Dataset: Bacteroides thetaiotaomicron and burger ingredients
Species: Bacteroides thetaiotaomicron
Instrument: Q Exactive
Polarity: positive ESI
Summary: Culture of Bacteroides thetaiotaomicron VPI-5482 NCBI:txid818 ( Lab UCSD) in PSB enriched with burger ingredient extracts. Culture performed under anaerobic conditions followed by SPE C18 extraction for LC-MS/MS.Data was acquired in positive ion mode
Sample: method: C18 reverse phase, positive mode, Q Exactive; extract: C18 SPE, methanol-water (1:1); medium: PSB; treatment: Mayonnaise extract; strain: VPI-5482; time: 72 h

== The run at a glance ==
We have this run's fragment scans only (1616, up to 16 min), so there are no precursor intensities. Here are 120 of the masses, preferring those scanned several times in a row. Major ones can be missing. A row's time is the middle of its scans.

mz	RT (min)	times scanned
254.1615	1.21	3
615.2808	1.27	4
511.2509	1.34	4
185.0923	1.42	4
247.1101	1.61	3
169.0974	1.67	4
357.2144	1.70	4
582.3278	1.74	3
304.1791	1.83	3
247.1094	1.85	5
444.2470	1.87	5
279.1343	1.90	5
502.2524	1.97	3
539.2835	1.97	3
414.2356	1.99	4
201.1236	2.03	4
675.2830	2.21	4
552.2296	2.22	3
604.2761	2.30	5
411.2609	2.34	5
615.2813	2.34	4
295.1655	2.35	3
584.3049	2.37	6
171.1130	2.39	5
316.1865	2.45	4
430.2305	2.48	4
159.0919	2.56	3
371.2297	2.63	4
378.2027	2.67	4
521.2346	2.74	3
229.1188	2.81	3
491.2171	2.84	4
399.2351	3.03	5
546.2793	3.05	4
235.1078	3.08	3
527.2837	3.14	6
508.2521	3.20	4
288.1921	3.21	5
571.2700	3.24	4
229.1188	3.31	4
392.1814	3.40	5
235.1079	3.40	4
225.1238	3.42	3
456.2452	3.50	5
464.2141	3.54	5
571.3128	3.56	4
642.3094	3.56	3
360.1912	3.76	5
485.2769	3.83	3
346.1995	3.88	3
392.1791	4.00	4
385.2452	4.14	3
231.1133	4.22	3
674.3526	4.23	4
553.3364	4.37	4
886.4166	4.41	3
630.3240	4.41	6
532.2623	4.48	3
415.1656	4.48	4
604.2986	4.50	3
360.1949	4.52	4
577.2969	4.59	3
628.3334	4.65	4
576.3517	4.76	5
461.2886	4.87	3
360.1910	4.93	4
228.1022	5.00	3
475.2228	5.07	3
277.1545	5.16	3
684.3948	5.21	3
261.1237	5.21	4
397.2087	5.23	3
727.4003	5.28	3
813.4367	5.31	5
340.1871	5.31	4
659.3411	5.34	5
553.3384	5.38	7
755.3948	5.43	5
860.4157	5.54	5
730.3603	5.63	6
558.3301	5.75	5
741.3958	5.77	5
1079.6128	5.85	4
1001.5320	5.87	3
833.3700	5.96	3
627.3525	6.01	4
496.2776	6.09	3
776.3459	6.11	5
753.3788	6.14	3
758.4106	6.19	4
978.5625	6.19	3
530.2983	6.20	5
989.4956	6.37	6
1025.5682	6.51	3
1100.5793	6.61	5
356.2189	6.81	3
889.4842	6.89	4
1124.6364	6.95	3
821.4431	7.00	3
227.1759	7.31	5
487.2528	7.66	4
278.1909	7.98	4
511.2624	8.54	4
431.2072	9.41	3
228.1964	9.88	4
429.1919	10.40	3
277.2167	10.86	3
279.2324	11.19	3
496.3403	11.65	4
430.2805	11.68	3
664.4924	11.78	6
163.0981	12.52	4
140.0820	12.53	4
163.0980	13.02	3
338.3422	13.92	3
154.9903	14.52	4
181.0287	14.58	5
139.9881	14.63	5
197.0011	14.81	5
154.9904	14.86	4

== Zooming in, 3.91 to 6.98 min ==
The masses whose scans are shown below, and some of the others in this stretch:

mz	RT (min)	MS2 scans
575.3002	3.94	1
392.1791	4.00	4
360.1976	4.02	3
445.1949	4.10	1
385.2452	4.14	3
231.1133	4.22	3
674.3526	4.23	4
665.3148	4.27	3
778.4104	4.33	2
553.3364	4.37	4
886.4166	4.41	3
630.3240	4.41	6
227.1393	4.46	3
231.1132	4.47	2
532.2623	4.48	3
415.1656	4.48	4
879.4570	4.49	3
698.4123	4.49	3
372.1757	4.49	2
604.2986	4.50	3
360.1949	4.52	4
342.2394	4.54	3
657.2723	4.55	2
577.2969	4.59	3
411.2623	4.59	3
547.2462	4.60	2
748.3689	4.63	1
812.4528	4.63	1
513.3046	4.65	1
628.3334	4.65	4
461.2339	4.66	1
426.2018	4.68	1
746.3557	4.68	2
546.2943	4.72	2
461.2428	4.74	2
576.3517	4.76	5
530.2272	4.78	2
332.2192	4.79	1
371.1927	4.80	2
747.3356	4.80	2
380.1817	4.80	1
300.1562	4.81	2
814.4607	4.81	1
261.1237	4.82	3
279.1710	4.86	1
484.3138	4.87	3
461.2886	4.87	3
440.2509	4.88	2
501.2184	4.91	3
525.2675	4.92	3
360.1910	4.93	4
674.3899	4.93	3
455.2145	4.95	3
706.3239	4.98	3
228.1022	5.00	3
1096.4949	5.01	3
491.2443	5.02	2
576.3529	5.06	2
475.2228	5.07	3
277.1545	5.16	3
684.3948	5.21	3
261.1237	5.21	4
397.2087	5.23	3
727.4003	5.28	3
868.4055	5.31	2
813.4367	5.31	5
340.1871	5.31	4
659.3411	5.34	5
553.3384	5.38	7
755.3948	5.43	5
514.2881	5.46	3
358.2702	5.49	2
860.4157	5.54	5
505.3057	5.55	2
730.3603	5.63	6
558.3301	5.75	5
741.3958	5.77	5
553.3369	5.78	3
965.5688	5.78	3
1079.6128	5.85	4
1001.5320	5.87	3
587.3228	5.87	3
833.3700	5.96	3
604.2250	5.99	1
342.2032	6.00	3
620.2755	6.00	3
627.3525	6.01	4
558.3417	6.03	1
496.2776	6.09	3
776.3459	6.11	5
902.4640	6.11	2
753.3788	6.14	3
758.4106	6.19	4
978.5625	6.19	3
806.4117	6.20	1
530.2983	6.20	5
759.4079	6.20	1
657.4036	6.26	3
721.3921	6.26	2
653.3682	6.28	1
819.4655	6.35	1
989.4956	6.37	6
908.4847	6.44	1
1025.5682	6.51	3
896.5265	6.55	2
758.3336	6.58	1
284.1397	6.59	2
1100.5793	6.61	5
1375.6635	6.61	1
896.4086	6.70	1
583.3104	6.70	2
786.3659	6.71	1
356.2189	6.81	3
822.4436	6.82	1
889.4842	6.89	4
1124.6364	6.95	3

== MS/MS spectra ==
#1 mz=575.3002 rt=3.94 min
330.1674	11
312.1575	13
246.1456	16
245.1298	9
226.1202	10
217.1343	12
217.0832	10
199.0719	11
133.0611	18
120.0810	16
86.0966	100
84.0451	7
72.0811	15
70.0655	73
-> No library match. No confident formula. Small ions: 120.0810 C8H10N+, 86.0966 C5H12N+, 84.0451 C4H6NO+, 72.0811 C4H10N+, 70.0655 C4H8N+.

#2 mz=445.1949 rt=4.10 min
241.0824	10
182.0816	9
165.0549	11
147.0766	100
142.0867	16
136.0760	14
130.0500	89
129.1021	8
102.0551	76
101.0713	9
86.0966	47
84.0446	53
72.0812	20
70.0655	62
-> Best ion formula, uncertain: C18H29N4O9+.
Peak assignments: 241.0824: C10H13N2O5+ | 182.0816: C9H12NO3+ | 165.0549: C9H9O3+ | 147.0766: C5H11N2O3+ | 142.0867: C7H12NO2+ | 136.0760: C8H10NO+ | 130.0500: C5H8NO3+ | 129.1021: C6H13N2O+ | 102.0551: C4H8NO2+ | 101.0713: C4H9N2O+ | 86.0966: C5H12N+ | 84.0446: C4H6NO+ | 72.0812: C4H10N+ | 70.0655: C4H8N+

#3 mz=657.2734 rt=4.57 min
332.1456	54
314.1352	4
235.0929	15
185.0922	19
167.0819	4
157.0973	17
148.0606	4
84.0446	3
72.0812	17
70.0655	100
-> Best ion formula, uncertain: C27H41N6O13+.
Peak assignments: 332.1456: C13H22N3O7+ | 235.0929: C8H15N2O6+ | 185.0922: C8H13N2O3+ | 167.0819: C8H11N2O2+ | 157.0973: C7H13N2O2+ | 72.0812: C4H10N+ | 70.0655: C4H8N+

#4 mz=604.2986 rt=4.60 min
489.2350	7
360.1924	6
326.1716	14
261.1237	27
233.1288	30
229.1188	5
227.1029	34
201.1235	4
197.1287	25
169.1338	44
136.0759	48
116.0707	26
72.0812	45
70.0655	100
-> Tentatively beta-casochemotide-1, CC(C)C(NC(=O)C1CCCN1C(=O)C(N)Cc1ccc(O)cc1)C(=O)NC(CCC(=O)O)C(=O)N1CCCC1C(=O)O or a related isomer (C29H41N5O9, [M+H]+). Class: Polypeptides.
Ranked candidates for C29H41N5O9 [M+H]+: 0.49 beta-casochemotide-1, CC(C)C(NC(=O)C1CCCN1C(=O)C(N)Cc1ccc(O)cc1)C(=O)NC(CCC(=O)O)C(=O)N1CCCC1C(=O)O | 0.51 other
Peak assignments: 489.2350: C24H33N4O7+ | 360.1924: C19H26N3O4+ | 326.1716: C15H24N3O5+ | 261.1237: C14H17N2O3+ | 233.1288: C13H17N2O2+ | 229.1188: C10H17N2O4+ | 227.1029: C10H15N2O4+ | 201.1235: C9H17N2O3+ | 197.1287: C10H17N2O2+ | 169.1338: C9H17N2O+ | 136.0759: C8H10NO+ | 116.0707: C5H10NO2+ | 72.0812: C4H10N+ | 70.0655: C4H8N+

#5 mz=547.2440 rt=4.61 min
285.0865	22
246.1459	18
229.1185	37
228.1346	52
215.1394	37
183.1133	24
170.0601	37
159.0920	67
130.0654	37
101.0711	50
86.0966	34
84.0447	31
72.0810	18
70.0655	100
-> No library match. Tentative formulas, best first: C23H39N4O9S+, score 0.24. Small ions: 159.0920 C10H11N2+, 130.0654 C9H8N+, 101.0711 C4H9N2O+, 86.0966 C5H12N+, 84.0447 C4H6NO+, 72.0810 C4H10N+, 70.0655 C4H8N+.

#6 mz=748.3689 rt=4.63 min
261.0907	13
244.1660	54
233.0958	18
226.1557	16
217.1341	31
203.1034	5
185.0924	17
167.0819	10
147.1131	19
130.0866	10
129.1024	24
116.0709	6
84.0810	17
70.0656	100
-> [M+H]+ of C35H53N7O9S; probably CSCCC(NC(=O)C(N)CCC(=O)O)C(=O)N1CCCC1C(=O)NC(Cc1ccccc1)C(=O)N1CCCC1C(=O)NC(CCCCN)C(=O)O or a near isomer. Class: Polypeptides.
Peak assignments: 244.1660: C11H22N3O3+ | 226.1557: C11H20N3O2+ | 217.1341: C13H17N2O+ | 185.0924: C8H13N2O3+ | 167.0819: C8H11N2O2+ | 147.1131: C6H15N2O2+ | 130.0866: C6H12NO2+ | 129.1024: C6H13N2O+ | 116.0709: C5H10NO2+ | 84.0810: C5H10N+ | 70.0656: C4H8N+

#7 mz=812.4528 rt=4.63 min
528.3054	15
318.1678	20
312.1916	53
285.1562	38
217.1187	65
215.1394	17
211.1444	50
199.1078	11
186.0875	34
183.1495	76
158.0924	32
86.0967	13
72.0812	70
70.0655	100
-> Best ion formula, uncertain: C36H62N9O12+.
Peak assignments: 318.1678: C14H20N7O2+ | 312.1916: C15H26N3O4+ | 285.1562: C12H21N4O4+ | 217.1187: C9H17N2O4+ | 215.1394: C10H19N2O3+ | 211.1444: C11H19N2O2+ | 199.1078: C9H15N2O3+ | 186.0875: C7H12N3O3+ | 183.1495: C10H19N2O+ | 158.0924: C6H12N3O2+ | 86.0967: C5H12N+ | 72.0812: C4H10N+ | 70.0655: C4H8N+

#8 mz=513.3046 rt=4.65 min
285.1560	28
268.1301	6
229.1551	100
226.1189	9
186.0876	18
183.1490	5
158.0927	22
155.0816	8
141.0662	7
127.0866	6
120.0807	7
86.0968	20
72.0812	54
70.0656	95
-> Best ion formula, uncertain: C23H41N6O7+.
Peak assignments: 285.1560: C12H21N4O4+ | 268.1301: C12H18N3O4+ | 229.1551: C11H21N2O3+ | 226.1189: C10H16N3O3+ | 186.0876: C7H12N3O3+ | 183.1490: C10H19N2O+ | 158.0927: C6H12N3O2+ | 155.0816: C7H11N2O2+ | 141.0662: C6H9N2O2+ | 127.0866: C6H11N2O+ | 120.0807: C8H10N+ | 86.0968: C5H12N+ | 72.0812: C4H10N+ | 70.0656: C4H8N+

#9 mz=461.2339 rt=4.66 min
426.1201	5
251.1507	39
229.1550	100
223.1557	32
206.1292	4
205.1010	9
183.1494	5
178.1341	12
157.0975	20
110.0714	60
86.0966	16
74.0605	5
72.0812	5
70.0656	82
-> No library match. Tentative formulas, best first: C22H33N6O3S+, score 0.15. Small ions: 157.0975 C7H13N2O2+, 110.0714 C5H8N3+, 86.0966 C5H12N+, 72.0812 C4H10N+, 70.0656 C4H8N+.

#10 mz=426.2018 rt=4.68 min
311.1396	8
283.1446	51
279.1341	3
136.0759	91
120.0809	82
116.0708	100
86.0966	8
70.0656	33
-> [M+H]+ of C23H27N3O5; probably Phe-Tyr-Pro, NC(Cc1ccccc1)C(=O)NC(Cc1ccc(O)cc1)C(=O)N1CCCC1C(=O)O or a near isomer. Class: Carboxylic acids and derivatives.
Peak assignments: 311.1396: C18H19N2O3+ | 283.1446: C17H19N2O2+ | 136.0759: C8H10NO+ | 120.0809: C8H10N+ | 116.0708: C5H10NO2+ | 86.0966: C5H12N+ | 70.0656: C4H8N+

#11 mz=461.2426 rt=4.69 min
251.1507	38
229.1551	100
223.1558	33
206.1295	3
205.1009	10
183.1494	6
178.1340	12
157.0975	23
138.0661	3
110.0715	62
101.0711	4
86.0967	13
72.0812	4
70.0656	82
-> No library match. No confident formula. Small ions: 157.0975 C7H13N2O2+, 110.0715 C5H8N3+, 86.0967 C5H12N+, 70.0656 C4H8N+.

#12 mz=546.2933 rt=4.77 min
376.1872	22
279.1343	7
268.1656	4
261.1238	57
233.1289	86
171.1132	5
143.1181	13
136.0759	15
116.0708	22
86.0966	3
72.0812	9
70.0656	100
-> Tentatively CC(N)C(=O)NC(C(=O)N1CCCC1C(=O)NC(Cc1ccc(O)cc1)C(=O)N1CCCC1C(=O)O)C(C)C or a related isomer (C27H39N5O7, [M+H]+). Class: Polypeptides.
Peak assignments: 376.1872: C19H26N3O5+ | 279.1343: C14H19N2O4+ | 268.1656: C13H22N3O3+ | 261.1238: C14H17N2O3+ | 233.1289: C13H17N2O2+ | 171.1132: C8H15N2O2+ | 143.1181: C7H15N2O+ | 136.0759: C8H10NO+ | 116.0708: C5H10NO2+ | 72.0812: C4H10N+ | 70.0656: C4H8N+

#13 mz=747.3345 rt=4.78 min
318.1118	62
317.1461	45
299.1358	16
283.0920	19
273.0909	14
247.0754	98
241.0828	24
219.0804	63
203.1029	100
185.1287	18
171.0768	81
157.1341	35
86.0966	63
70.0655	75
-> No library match. Tentative formulas, best first: C37H51N2O14+, score 0.13. Small ions: 171.0768 C7H11N2O3+, 157.1341 C8H17N2O+, 86.0966 C5H12N+, 70.0655 C4H8N+.

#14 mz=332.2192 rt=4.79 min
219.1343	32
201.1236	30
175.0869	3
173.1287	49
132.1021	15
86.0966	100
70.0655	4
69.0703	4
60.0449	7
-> C15H30N3O5+; most likely C15H29N3O5 as [M+H]+. No structure assigned.
Ranked candidates for C15H29N3O5 [M+H]+: 0.11 Ile-Ser-Ile, CCC(C)C(N)C(=O)NC(CO)C(=O)NC(C(=O)O)C(C)CC | 0.06 Leu-Ser-Leu, CC(C)CC(N)C(=O)NC(CO)C(=O)NC(CC(C)C)C(=O)O | 0.04 Ile-Ser-Leu, CCC(C)C(N)C(=O)NC(CO)C(=O)NC(CC(C)C)C(=O)O | 0.04 Leu-Ser-Ile, CCC(C)C(NC(=O)C(CO)NC(=O)C(N)CC(C)C)C(=O)O | 0.75 other
Peak assignments: 219.1343: C9H19N2O4+ | 201.1236: C9H17N2O3+ | 173.1287: C8H17N2O2+ | 132.1021: C6H14NO2+ | 86.0966: C5H12N+ | 70.0655: C4H8N+ | 60.0449: C2H6NO+

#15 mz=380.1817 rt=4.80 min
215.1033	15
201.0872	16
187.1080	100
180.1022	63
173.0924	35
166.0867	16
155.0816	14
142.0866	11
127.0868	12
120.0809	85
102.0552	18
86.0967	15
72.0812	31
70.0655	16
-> Best ion formula, uncertain: C18H26N3O6+. A better scan would help confirm this.
Ranked candidates for C18H25N3O6 [M+H]+: 0.40 Asp-Phe-Val, CC(C)C(NC(=O)C(Cc1ccccc1)NC(=O)C(N)CC(=O)O)C(=O)O | 0.60 other
Peak assignments: 215.1033: C9H15N2O4+ | 201.0872: C8H13N2O4+ | 187.1080: C8H15N2O3+ | 180.1022: C10H14NO2+ | 173.0924: C7H13N2O3+ | 166.0867: C9H12NO2+ | 155.0816: C7H11N2O2+ | 142.0866: C7H12NO2+ | 127.0868: C6H11N2O+ | 120.0809: C8H10N+ | 102.0552: C4H8NO2+ | 86.0967: C5H12N+ | 72.0812: C4H10N+ | 70.0655: C4H8N+

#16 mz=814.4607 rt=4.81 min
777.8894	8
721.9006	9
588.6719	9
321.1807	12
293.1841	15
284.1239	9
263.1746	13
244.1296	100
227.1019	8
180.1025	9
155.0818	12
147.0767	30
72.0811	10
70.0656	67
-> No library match. No confident formula. Small ions: 155.0818 C7H11N2O2+, 147.0767 C5H11N2O3+, 72.0811 C4H10N+, 70.0656 C4H8N+.

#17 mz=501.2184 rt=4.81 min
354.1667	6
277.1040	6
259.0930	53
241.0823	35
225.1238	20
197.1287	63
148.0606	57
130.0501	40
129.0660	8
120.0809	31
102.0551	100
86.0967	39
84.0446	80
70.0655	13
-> C21H33N4O10+; most likely C21H32N4O10 as [M+H]+. No structure assigned.
Ranked candidates for C21H32N4O10 [M+H]+: 0.13 CC(C)CC(NC(=O)C1CCC(=O)N1)C(=O)NC(CCC(=O)O)C(=O)NC(CCC(=O)O)C(=O)O (in silico) | 0.05 CCC(C)C(NC(=O)C1CCC(=O)N1)C(=O)NC(CCC(=O)O)C(=O)NC(CCC(=O)O)C(=O)O (in silico) | 0.82 other
Peak assignments: 354.1667: C16H24N3O6+ | 277.1040: C10H17N2O7+ | 259.0930: C10H15N2O6+ | 241.0823: C10H13N2O5+ | 225.1238: C11H17N2O3+ | 197.1287: C10H17N2O2+ | 148.0606: C5H10NO4+ | 130.0501: C5H8NO3+ | 129.0660: C5H9N2O2+ | 120.0809: C8H10N+ | 102.0551: C4H8NO2+ | 86.0967: C5H12N+ | 84.0446: C4H6NO+ | 70.0655: C4H8N+

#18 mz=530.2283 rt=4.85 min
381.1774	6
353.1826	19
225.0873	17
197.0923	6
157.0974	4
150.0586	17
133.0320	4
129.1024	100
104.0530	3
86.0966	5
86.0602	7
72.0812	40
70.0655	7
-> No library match. Tentative formulas, best first: C22H36N5O8S+, score 0.23. Small ions: 129.1024 C6H13N2O+, 86.0602 C4H8NO+, 72.0812 C4H10N+, 70.0655 C4H8N+.

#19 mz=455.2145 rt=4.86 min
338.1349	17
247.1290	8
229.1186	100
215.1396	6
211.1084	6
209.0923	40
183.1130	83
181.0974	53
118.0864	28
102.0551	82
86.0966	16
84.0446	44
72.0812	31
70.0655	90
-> C20H31N4O8+; most likely C20H30N4O8 as [M+H]+. No structure assigned. Class: Polypeptides.
Ranked candidates for C20H32N4O9 [M+H-H2O]+: 0.10 CC(C)C(NC(=O)C(CCC(=O)O)NC(=O)C1CCCN1C(=O)C(N)CCC(=O)O)C(=O)O (in silico) | 0.90 other
Peak assignments: 338.1349: C15H20N3O6+ | 247.1290: C10H19N2O5+ | 229.1186: C10H17N2O4+ | 215.1396: C10H19N2O3+ | 211.1084: C10H15N2O3+ | 209.0923: C10H13N2O3+ | 183.1130: C9H15N2O2+ | 181.0974: C9H13N2O2+ | 118.0864: C5H12NO2+ | 102.0551: C4H8NO2+ | 86.0966: C5H12N+ | 84.0446: C4H6NO+ | 72.0812: C4H10N+ | 70.0655: C4H8N+

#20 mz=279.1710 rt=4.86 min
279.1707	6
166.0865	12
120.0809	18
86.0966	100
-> Tentatively H-Leu-Phe-OH, CC(C)CC(N)C(=O)NC(Cc1ccccc1)C(=O)O or a related isomer (C15H22N2O3, [M+H]+). Class: Carboxylic acids and derivatives.
Peak assignments: 279.1707: C15H23N2O3+ precursor | 166.0865: C9H12NO2+ | 120.0809: C8H10N+ | 86.0966: C5H12N+

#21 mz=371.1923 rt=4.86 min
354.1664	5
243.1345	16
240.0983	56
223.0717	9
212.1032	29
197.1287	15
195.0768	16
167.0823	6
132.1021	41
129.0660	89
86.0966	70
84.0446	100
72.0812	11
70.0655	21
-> C16H27N4O6+; most likely C16H26N4O6 as [M+H]+. No structure assigned.
Ranked candidates for C16H26N4O6 [M+H]+: 0.09 CC(C)CC(NC(=O)C(CCC(N)=O)NC(=O)C1CCC(=O)N1)C(=O)O (in silico) | 0.03 CCC(C)C(NC(=O)C(CCC(N)=O)NC(=O)C1CCC(=O)N1)C(=O)O (in silico) | 0.88 other
Peak assignments: 354.1664: C16H24N3O6+ loss of NH3 | 243.1345: C11H19N2O4+ | 240.0983: C10H14N3O4+ | 223.0717: C10H11N2O4+ | 212.1032: C9H14N3O3+ | 197.1287: C10H17N2O2+ | 195.0768: C9H11N2O3+ | 167.0823: C8H11N2O2+ | 132.1021: C6H14NO2+ | 129.0660: C5H9N2O2+ | 86.0966: C5H12N+ | 84.0446: C4H6NO+ | 72.0812: C4H10N+ | 70.0655: C4H8N+

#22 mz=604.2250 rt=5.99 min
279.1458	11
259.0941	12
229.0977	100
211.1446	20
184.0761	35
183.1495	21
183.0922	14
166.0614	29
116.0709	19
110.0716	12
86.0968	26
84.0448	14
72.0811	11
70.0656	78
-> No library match. No confident formula. Small ions: 116.0709 C5H10NO2+, 110.0716 C5H8N3+, 86.0968 C5H12N+, 84.0448 C4H6NO+, 72.0811 C4H10N+, 70.0656 C4H8N+.

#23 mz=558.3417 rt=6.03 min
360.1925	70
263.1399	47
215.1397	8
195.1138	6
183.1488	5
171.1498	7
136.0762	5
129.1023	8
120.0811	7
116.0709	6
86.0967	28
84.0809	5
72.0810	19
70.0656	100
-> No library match. No confident formula. Small ions: 171.1498 C9H19N2O+, 129.1023 C6H13N2O+, 120.0811 C8H10N+, 116.0709 C5H10NO2+, 86.0967 C5H12N+, 84.0809 C5H10N+, 72.0810 C4H10N+, 70.0656 C4H8N+.

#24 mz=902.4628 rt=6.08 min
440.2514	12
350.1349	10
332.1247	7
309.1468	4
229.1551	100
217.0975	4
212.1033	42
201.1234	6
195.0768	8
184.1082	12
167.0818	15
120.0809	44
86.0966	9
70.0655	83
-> Tentatively CCC(C)C(NC(=O)C1CCCN1C(=O)C(CC(N)=O)NC(=O)C1CCCN1C(=O)C(NC(=O)C(CC(=O)O)NC(=O)C(CO)NC(=O)C(N)Cc1ccccc1)C(C)CC)C(=O)O or a related isomer (C42H63N9O13, [M+H]+). Class: Peptidomimetics.
Ranked candidates for C42H63N9O13 [M+H]+: 0.28 CCC(C)C(NC(=O)C1CCCN1C(=O)C(CC(N)=O)NC(=O)C1CCCN1C(=O)C(NC(=O)C(CC(=O)O)NC(=O)C(CO)NC(=O)C(N)Cc1ccccc1)C(C)CC)C(=O)O | 0.03 CCC(C)C(NC(=O)C(CC(=O)O)NC(=O)C(CO)NC(=O)C(N)Cc1ccccc1)C(=O)N1CCCC1C(=O)NC(CC(N)=O)C(=O)N1CCCC1C(=O)NC(CC(C)C)C(=O)O (in silico) | 0.69 other
Peak assignments: 350.1349: C16H20N3O6+ | 229.1551: C11H21N2O3+ | 217.0975: C12H13N2O2+ | 212.1033: C9H14N3O3+ | 201.1234: C9H17N2O3+ | 195.0768: C9H11N2O3+ | 184.1082: C8H14N3O2+ | 167.0818: C8H11N2O2+ | 120.0809: C8H10N+ | 86.0966: C5H12N+ | 70.0655: C4H8N+

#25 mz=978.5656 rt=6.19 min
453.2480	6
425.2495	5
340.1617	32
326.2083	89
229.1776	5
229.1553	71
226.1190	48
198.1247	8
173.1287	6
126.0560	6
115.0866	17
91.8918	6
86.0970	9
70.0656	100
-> Best ion formula, uncertain: C45H76N11O13+.
Peak assignments: 229.1776: C9H21N6O+ | 229.1553: C11H21N2O3+ | 226.1190: C10H16N3O3+ | 198.1247: C9H16N3O2+ | 173.1287: C8H17N2O2+ | 126.0560: C6H8NO2+ | 115.0866: C5H11N2O+ | 86.0970: C5H12N+ | 70.0656: C4H8N+

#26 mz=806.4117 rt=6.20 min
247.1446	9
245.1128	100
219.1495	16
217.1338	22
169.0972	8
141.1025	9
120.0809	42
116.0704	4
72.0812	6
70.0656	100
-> [M+H]+ of C41H55N7O10; probably CC(NC(=O)C(NC(=O)C(N)Cc1ccccc1)C(C)C)C(=O)N1CCCC1C(=O)NC(Cc1ccccc1)C(=O)N1CCCC1C(=O)NC(CCC(=O)O)C(=O)O or a near isomer. Class: Carboxylic acids and derivatives.
Peak assignments: 247.1446: C14H19N2O2+ | 245.1128: C10H17N2O5+ | 219.1495: C13H19N2O+ | 217.1338: C13H17N2O+ | 169.0972: C8H13N2O2+ | 141.1025: C7H13N2O+ | 120.0809: C8H10N+ | 72.0812: C4H10N+ | 70.0656: C4H8N+

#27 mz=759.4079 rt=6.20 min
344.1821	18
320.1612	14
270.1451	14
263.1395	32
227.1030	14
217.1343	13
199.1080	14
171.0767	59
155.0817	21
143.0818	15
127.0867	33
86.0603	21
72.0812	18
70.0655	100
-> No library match. No confident formula. Small ions: 171.0767 C7H11N2O3+, 155.0817 C7H11N2O2+, 143.0818 C6H11N2O2+, 127.0867 C6H11N2O+, 86.0603 C4H8NO+, 72.0812 C4H10N+, 70.0655 C4H8N+.

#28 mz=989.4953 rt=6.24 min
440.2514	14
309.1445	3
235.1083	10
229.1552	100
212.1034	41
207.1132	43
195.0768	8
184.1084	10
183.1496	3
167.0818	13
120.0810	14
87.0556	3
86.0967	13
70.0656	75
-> Best ion formula, uncertain: C45H69N10O15+.
Peak assignments: 235.1083: C12H15N2O3+ | 229.1552: C11H21N2O3+ | 212.1034: C9H14N3O3+ | 207.1132: C11H15N2O2+ | 195.0768: C9H11N2O3+ | 184.1084: C8H14N3O2+ | 167.0818: C8H11N2O2+ | 120.0810: C8H10N+ | 86.0967: C5H12N+ | 70.0656: C4H8N+

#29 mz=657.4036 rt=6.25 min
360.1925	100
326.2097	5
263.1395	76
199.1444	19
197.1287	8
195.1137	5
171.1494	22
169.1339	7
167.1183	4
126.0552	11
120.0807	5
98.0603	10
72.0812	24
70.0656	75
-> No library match. No confident formula. Small ions: 171.1494 C9H19N2O+, 169.1339 C9H17N2O+, 126.0552 C6H8NO2+, 98.0603 C5H8NO+, 72.0812 C4H10N+, 70.0656 C4H8N+.

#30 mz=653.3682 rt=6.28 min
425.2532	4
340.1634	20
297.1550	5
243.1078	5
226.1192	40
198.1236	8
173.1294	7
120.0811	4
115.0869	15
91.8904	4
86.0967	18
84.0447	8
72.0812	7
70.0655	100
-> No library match. No confident formula. Small ions: 115.0869 C5H11N2O+, 86.0967 C5H12N+, 84.0447 C4H6NO+, 72.0812 C4H10N+, 70.0655 C4H8N+.

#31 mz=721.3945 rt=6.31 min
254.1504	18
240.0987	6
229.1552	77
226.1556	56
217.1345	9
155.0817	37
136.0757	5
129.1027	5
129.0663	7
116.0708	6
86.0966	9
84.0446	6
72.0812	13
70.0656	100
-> Best ion formula, uncertain: C38H53N6O8+. A better scan would help confirm this.
Peak assignments: 254.1504: C12H20N3O3+ | 240.0987: C10H14N3O4+ | 229.1552: C11H21N2O3+ | 226.1556: C11H20N3O2+ | 217.1345: C13H17N2O+ | 155.0817: C7H11N2O2+ | 136.0757: C8H10NO+ | 129.1027: C6H13N2O+ | 129.0663: C5H9N2O2+ | 116.0708: C5H10NO2+ | 86.0966: C5H12N+ | 84.0446: C4H6NO+ | 72.0812: C4H10N+ | 70.0656: C4H8N+

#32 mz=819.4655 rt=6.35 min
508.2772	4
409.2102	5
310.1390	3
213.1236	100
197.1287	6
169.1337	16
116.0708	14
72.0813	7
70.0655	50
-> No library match. No confident formula. Small ions: 169.1337 C9H17N2O+, 116.0708 C5H10NO2+, 72.0813 C4H10N+, 70.0655 C4H8N+.

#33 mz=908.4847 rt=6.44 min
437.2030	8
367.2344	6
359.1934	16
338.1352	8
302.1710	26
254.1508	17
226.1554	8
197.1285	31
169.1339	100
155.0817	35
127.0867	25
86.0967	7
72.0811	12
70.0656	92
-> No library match. No confident formula. Small ions: 169.1339 C9H17N2O+, 155.0817 C7H11N2O2+, 127.0867 C6H11N2O+, 86.0967 C5H12N+, 72.0811 C4H10N+, 70.0656 C4H8N+.

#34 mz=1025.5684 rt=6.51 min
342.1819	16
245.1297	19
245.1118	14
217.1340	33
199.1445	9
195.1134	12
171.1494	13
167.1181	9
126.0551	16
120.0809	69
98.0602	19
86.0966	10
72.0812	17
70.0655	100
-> Best ion formula, uncertain: C50H77N10O13+.
Peak assignments: 342.1819: C19H24N3O3+ | 245.1297: C14H17N2O2+ | 245.1118: C8H15N5O4+• | 217.1340: C13H17N2O+ | 199.1445: C10H19N2O2+ | 195.1134: C10H15N2O2+ | 171.1494: C9H19N2O+ | 167.1181: C9H15N2O+ | 126.0551: C6H8NO2+ | 120.0809: C8H10N+ | 98.0602: C5H8NO+ | 86.0966: C5H12N+ | 72.0812: C4H10N+ | 70.0655: C4H8N+

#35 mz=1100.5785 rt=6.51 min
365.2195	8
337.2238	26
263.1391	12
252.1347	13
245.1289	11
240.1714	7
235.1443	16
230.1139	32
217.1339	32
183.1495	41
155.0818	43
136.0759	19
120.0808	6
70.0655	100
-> Tentatively CCC(C)C(NC(=O)C1CCCN1C(=O)CNC(=O)C1CCCN1C(=O)C(Cc1ccccc1)NC(=O)C1CCCN1C(=O)C(Cc1ccc(O)cc1)NC(=O)C(N)C(C)C)C(=O)N1CCCC1C(=O)NC(CC(N)=O)C(=O)O or a related isomer (C55H77N11O13, [M+H]+). Class: Carboxylic acids and derivatives.
Peak assignments: 263.1391: C14H19N2O3+ | 252.1347: C12H18N3O3+ | 245.1289: C14H17N2O2+ | 240.1714: C12H22N3O2+ | 235.1443: C13H19N2O2+ | 230.1139: C9H16N3O4+ | 217.1339: C13H17N2O+ | 183.1495: C10H19N2O+ | 155.0818: C7H11N2O2+ | 136.0759: C8H10NO+ | 120.0808: C8H10N+ | 70.0655: C4H8N+

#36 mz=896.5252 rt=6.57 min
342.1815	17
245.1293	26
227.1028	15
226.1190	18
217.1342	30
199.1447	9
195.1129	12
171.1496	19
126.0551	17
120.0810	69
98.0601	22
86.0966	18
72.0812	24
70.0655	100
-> C45H70N9O10+; most likely C45H69N9O10 as [M+H]+. No structure assigned. Class: Carboxylic acids and derivatives.
Peak assignments: 342.1815: C19H24N3O3+ | 245.1293: C14H17N2O2+ | 227.1028: C10H15N2O4+ | 226.1190: C10H16N3O3+ | 217.1342: C13H17N2O+ | 199.1447: C10H19N2O2+ | 195.1129: C10H15N2O2+ | 171.1496: C9H19N2O+ | 126.0551: C6H8NO2+ | 120.0810: C8H10N+ | 98.0601: C5H8NO+ | 86.0966: C5H12N+ | 72.0812: C4H10N+ | 70.0655: C4H8N+

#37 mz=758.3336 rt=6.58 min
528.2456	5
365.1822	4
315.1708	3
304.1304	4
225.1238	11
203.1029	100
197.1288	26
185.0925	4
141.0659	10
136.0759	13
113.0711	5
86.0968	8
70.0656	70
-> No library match. No confident formula. Small ions: 141.0659 C6H9N2O2+, 136.0759 C8H10NO+, 113.0711 C5H9N2O+, 86.0968 C5H12N+, 70.0656 C4H8N+.

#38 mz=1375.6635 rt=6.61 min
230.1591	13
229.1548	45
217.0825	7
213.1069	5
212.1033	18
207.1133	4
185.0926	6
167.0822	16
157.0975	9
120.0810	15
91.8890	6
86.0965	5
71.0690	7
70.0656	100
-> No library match. No confident formula. Small ions: 167.0822 C8H11N2O2+, 157.0975 C7H13N2O2+, 120.0810 C8H10N+, 86.0965 C5H12N+, 70.0656 C4H8N+.

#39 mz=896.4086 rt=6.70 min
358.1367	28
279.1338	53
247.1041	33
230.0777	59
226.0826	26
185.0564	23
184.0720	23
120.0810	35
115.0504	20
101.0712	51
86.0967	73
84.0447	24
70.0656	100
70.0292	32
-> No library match. No confident formula. Small ions: 120.0810 C8H10N+, 115.0504 C4H7N2O2+, 101.0712 C4H9N2O+, 86.0967 C5H12N+, 84.0447 C4H6NO+, 70.0656 C4H8N+, 70.0292 C3H4NO+.

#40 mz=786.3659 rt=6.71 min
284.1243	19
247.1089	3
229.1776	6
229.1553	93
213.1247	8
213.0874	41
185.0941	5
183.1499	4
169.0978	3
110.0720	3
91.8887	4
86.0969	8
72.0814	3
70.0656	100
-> Best ion formula, uncertain: C37H52N7O12+.
Peak assignments: 284.1243: C12H18N3O5+ | 229.1776: C9H21N6O+ | 229.1553: C11H21N2O3+ | 213.0874: C9H13N2O4+ | 183.1499: C10H19N2O+ | 86.0969: C5H12N+ | 70.0656: C4H8N+

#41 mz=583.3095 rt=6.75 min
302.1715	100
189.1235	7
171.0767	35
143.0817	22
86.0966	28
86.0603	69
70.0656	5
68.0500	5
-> Best ion formula, uncertain: C26H43N6O9+.
Peak assignments: 302.1715: C13H24N3O5+ | 189.1235: C8H17N2O3+ | 171.0767: C7H11N2O3+ | 143.0817: C6H11N2O2+ | 86.0966: C5H12N+ | 86.0603: C4H8NO+ | 70.0656: C4H8N+ | 68.0500: C4H6N+

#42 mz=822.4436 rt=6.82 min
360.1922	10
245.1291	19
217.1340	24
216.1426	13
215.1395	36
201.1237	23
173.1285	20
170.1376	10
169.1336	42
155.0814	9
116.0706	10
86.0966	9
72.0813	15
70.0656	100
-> C42H60N7O10+; most likely C42H59N7O10 as [M+H]+. No structure assigned. Class: Carboxylic acids and derivatives. A better scan would help confirm this.
Peak assignments: 245.1291: C14H17N2O2+ | 217.1340: C13H17N2O+ | 215.1395: C10H19N2O3+ | 201.1237: C9H17N2O3+ | 173.1285: C8H17N2O2+ | 169.1336: C9H17N2O+ | 155.0814: C7H11N2O2+ | 116.0706: C5H10NO2+ | 86.0966: C5H12N+ | 72.0813: C4H10N+ | 70.0656: C4H8N+

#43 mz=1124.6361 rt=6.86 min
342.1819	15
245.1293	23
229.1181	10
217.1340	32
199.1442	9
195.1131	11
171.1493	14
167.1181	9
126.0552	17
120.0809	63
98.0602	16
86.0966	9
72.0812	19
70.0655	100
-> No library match. No confident formula. Small ions: 171.1493 C9H19N2O+, 167.1181 C9H15N2O+, 126.0552 C6H8NO2+, 120.0809 C8H10N+, 98.0602 C5H8NO+, 86.0966 C5H12N+, 72.0812 C4H10N+, 70.0655 C4H8N+.

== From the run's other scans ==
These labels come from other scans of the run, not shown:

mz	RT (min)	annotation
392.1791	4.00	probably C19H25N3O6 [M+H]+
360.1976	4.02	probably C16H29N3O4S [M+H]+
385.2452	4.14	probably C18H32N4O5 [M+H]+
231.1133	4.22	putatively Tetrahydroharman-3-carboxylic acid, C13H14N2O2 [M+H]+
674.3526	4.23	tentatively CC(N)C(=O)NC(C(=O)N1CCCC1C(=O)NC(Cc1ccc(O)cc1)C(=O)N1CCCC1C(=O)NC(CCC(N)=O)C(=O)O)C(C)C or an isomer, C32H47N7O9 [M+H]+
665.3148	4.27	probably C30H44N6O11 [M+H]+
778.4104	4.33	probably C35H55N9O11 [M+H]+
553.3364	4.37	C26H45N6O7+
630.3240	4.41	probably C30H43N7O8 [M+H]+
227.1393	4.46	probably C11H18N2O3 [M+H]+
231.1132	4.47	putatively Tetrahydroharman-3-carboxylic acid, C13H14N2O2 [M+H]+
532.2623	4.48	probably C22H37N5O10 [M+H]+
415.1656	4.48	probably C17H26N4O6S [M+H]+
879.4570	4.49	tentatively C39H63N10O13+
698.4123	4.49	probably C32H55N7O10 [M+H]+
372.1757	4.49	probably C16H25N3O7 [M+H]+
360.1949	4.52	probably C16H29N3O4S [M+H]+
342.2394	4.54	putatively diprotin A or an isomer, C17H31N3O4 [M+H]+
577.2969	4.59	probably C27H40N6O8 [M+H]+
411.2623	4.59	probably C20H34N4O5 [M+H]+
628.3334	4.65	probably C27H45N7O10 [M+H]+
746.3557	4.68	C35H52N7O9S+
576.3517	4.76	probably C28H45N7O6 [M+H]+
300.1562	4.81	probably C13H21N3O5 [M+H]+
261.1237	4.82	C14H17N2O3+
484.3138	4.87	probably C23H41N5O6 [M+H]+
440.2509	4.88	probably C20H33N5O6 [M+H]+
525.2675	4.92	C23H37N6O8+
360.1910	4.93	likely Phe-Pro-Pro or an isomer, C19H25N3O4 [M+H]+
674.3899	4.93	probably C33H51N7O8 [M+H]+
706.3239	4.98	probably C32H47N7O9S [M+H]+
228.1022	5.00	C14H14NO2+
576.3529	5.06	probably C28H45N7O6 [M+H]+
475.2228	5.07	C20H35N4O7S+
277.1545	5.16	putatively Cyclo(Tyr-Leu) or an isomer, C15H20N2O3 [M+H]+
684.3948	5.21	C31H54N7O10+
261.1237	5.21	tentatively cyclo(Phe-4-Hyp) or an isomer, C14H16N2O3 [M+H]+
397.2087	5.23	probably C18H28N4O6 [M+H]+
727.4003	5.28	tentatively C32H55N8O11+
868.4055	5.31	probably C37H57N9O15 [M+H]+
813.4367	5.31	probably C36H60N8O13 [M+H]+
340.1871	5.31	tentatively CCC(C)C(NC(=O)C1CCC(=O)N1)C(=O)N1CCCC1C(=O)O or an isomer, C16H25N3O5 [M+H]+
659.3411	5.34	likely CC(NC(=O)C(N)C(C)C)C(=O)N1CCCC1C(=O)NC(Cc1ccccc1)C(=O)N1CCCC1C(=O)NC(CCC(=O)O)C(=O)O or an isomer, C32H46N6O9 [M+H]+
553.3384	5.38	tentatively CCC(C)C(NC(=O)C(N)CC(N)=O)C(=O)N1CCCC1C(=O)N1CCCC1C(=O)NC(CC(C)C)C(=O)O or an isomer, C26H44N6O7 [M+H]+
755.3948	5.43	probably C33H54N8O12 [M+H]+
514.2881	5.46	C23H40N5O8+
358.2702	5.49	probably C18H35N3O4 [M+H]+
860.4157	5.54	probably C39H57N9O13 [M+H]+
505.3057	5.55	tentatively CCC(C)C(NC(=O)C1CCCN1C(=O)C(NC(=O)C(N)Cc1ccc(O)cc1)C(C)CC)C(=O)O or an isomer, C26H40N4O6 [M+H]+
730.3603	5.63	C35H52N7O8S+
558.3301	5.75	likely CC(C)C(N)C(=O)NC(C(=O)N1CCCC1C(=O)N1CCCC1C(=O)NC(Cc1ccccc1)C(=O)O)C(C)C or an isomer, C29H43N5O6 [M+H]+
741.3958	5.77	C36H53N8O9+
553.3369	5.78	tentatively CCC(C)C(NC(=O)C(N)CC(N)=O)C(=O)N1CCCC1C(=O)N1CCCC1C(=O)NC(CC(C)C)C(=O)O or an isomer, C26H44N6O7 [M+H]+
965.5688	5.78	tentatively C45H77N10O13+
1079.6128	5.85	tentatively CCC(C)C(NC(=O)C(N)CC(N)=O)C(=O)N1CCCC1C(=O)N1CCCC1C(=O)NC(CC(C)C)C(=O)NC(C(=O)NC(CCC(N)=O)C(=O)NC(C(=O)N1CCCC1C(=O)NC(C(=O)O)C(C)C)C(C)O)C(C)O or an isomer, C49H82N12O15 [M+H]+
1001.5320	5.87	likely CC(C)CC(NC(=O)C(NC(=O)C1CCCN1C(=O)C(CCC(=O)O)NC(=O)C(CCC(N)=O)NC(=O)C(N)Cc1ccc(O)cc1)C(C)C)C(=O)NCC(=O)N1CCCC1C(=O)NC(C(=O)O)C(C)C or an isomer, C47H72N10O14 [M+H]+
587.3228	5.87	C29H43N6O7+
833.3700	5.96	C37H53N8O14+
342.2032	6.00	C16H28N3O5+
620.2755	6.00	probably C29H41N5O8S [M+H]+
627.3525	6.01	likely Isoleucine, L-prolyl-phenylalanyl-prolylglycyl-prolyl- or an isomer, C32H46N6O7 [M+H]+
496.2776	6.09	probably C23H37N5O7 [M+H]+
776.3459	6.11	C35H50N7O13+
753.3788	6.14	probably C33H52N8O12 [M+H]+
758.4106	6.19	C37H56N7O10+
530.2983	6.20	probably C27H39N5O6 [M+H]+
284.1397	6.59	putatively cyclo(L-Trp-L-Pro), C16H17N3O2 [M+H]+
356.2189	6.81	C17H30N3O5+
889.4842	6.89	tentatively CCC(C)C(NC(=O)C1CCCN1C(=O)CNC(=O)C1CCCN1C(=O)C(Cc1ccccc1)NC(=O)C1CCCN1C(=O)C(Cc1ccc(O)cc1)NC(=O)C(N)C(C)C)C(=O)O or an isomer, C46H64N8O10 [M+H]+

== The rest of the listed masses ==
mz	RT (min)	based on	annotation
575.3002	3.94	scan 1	not assigned
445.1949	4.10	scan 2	tentatively C18H29N4O9+
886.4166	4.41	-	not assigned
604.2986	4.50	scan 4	tentatively beta-casochemotide-1 or an isomer, C29H41N5O9 [M+H]+
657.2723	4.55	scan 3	tentatively C27H41N6O13+
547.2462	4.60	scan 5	not assigned
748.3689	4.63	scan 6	likely CSCCC(NC(=O)C(N)CCC(=O)O)C(=O)N1CCCC1C(=O)NC(Cc1ccccc1)C(=O)N1CCCC1C(=O)NC(CCCCN)C(=O)O or an isomer, C35H53N7O9S [M+H]+
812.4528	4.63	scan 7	tentatively C36H62N9O12+
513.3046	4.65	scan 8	tentatively C23H41N6O7+
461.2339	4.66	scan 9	not assigned
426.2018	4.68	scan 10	likely Phe-Tyr-Pro or an isomer, C23H27N3O5 [M+H]+
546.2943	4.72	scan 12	tentatively CC(N)C(=O)NC(C(=O)N1CCCC1C(=O)NC(Cc1ccc(O)cc1)C(=O)N1CCCC1C(=O)O)C(C)C or an isomer, C27H39N5O7 [M+H]+
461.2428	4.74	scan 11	not assigned
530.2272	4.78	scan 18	not assigned
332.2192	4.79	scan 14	probably C15H29N3O5 [M+H]+
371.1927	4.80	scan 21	probably C16H26N4O6 [M+H]+
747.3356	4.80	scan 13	not assigned
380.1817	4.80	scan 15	tentatively C18H26N3O6+
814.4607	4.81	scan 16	not assigned
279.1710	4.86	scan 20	tentatively H-Leu-Phe-OH or an isomer, C15H22N2O3 [M+H]+
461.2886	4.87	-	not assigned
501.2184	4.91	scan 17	probably C21H32N4O10 [M+H]+
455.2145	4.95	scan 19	probably C20H30N4O8 [M+H]+
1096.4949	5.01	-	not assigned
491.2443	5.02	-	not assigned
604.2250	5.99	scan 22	not assigned
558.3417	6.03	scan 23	not assigned
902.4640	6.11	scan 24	tentatively CCC(C)C(NC(=O)C1CCCN1C(=O)C(CC(N)=O)NC(=O)C1CCCN1C(=O)C(NC(=O)C(CC(=O)O)NC(=O)C(CO)NC(=O)C(N)Cc1ccccc1)C(C)CC)C(=O)O or an isomer, C42H63N9O13 [M+H]+
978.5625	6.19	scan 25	tentatively C45H76N11O13+
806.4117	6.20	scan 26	likely CC(NC(=O)C(NC(=O)C(N)Cc1ccccc1)C(C)C)C(=O)N1CCCC1C(=O)NC(Cc1ccccc1)C(=O)N1CCCC1C(=O)NC(CCC(=O)O)C(=O)O or an isomer, C41H55N7O10 [M+H]+
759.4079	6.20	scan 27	not assigned
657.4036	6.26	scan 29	not assigned
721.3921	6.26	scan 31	tentatively C38H53N6O8+
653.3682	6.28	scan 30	not assigned
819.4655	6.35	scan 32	not assigned
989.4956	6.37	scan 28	tentatively C45H69N10O15+
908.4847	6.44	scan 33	not assigned
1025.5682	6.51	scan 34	tentatively C50H77N10O13+
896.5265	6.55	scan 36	probably C45H69N9O10 [M+H]+
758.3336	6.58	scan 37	not assigned
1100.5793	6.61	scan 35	tentatively CCC(C)C(NC(=O)C1CCCN1C(=O)CNC(=O)C1CCCN1C(=O)C(Cc1ccccc1)NC(=O)C1CCCN1C(=O)C(Cc1ccc(O)cc1)NC(=O)C(N)C(C)C)C(=O)N1CCCC1C(=O)NC(CC(N)=O)C(=O)O or an isomer, C55H77N11O13 [M+H]+
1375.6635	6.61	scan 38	not assigned
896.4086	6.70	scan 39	not assigned
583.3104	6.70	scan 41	tentatively C26H43N6O9+
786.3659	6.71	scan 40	tentatively C37H52N7O12+
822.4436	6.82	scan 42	probably C42H59N7O10 [M+H]+
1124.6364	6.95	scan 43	not assigned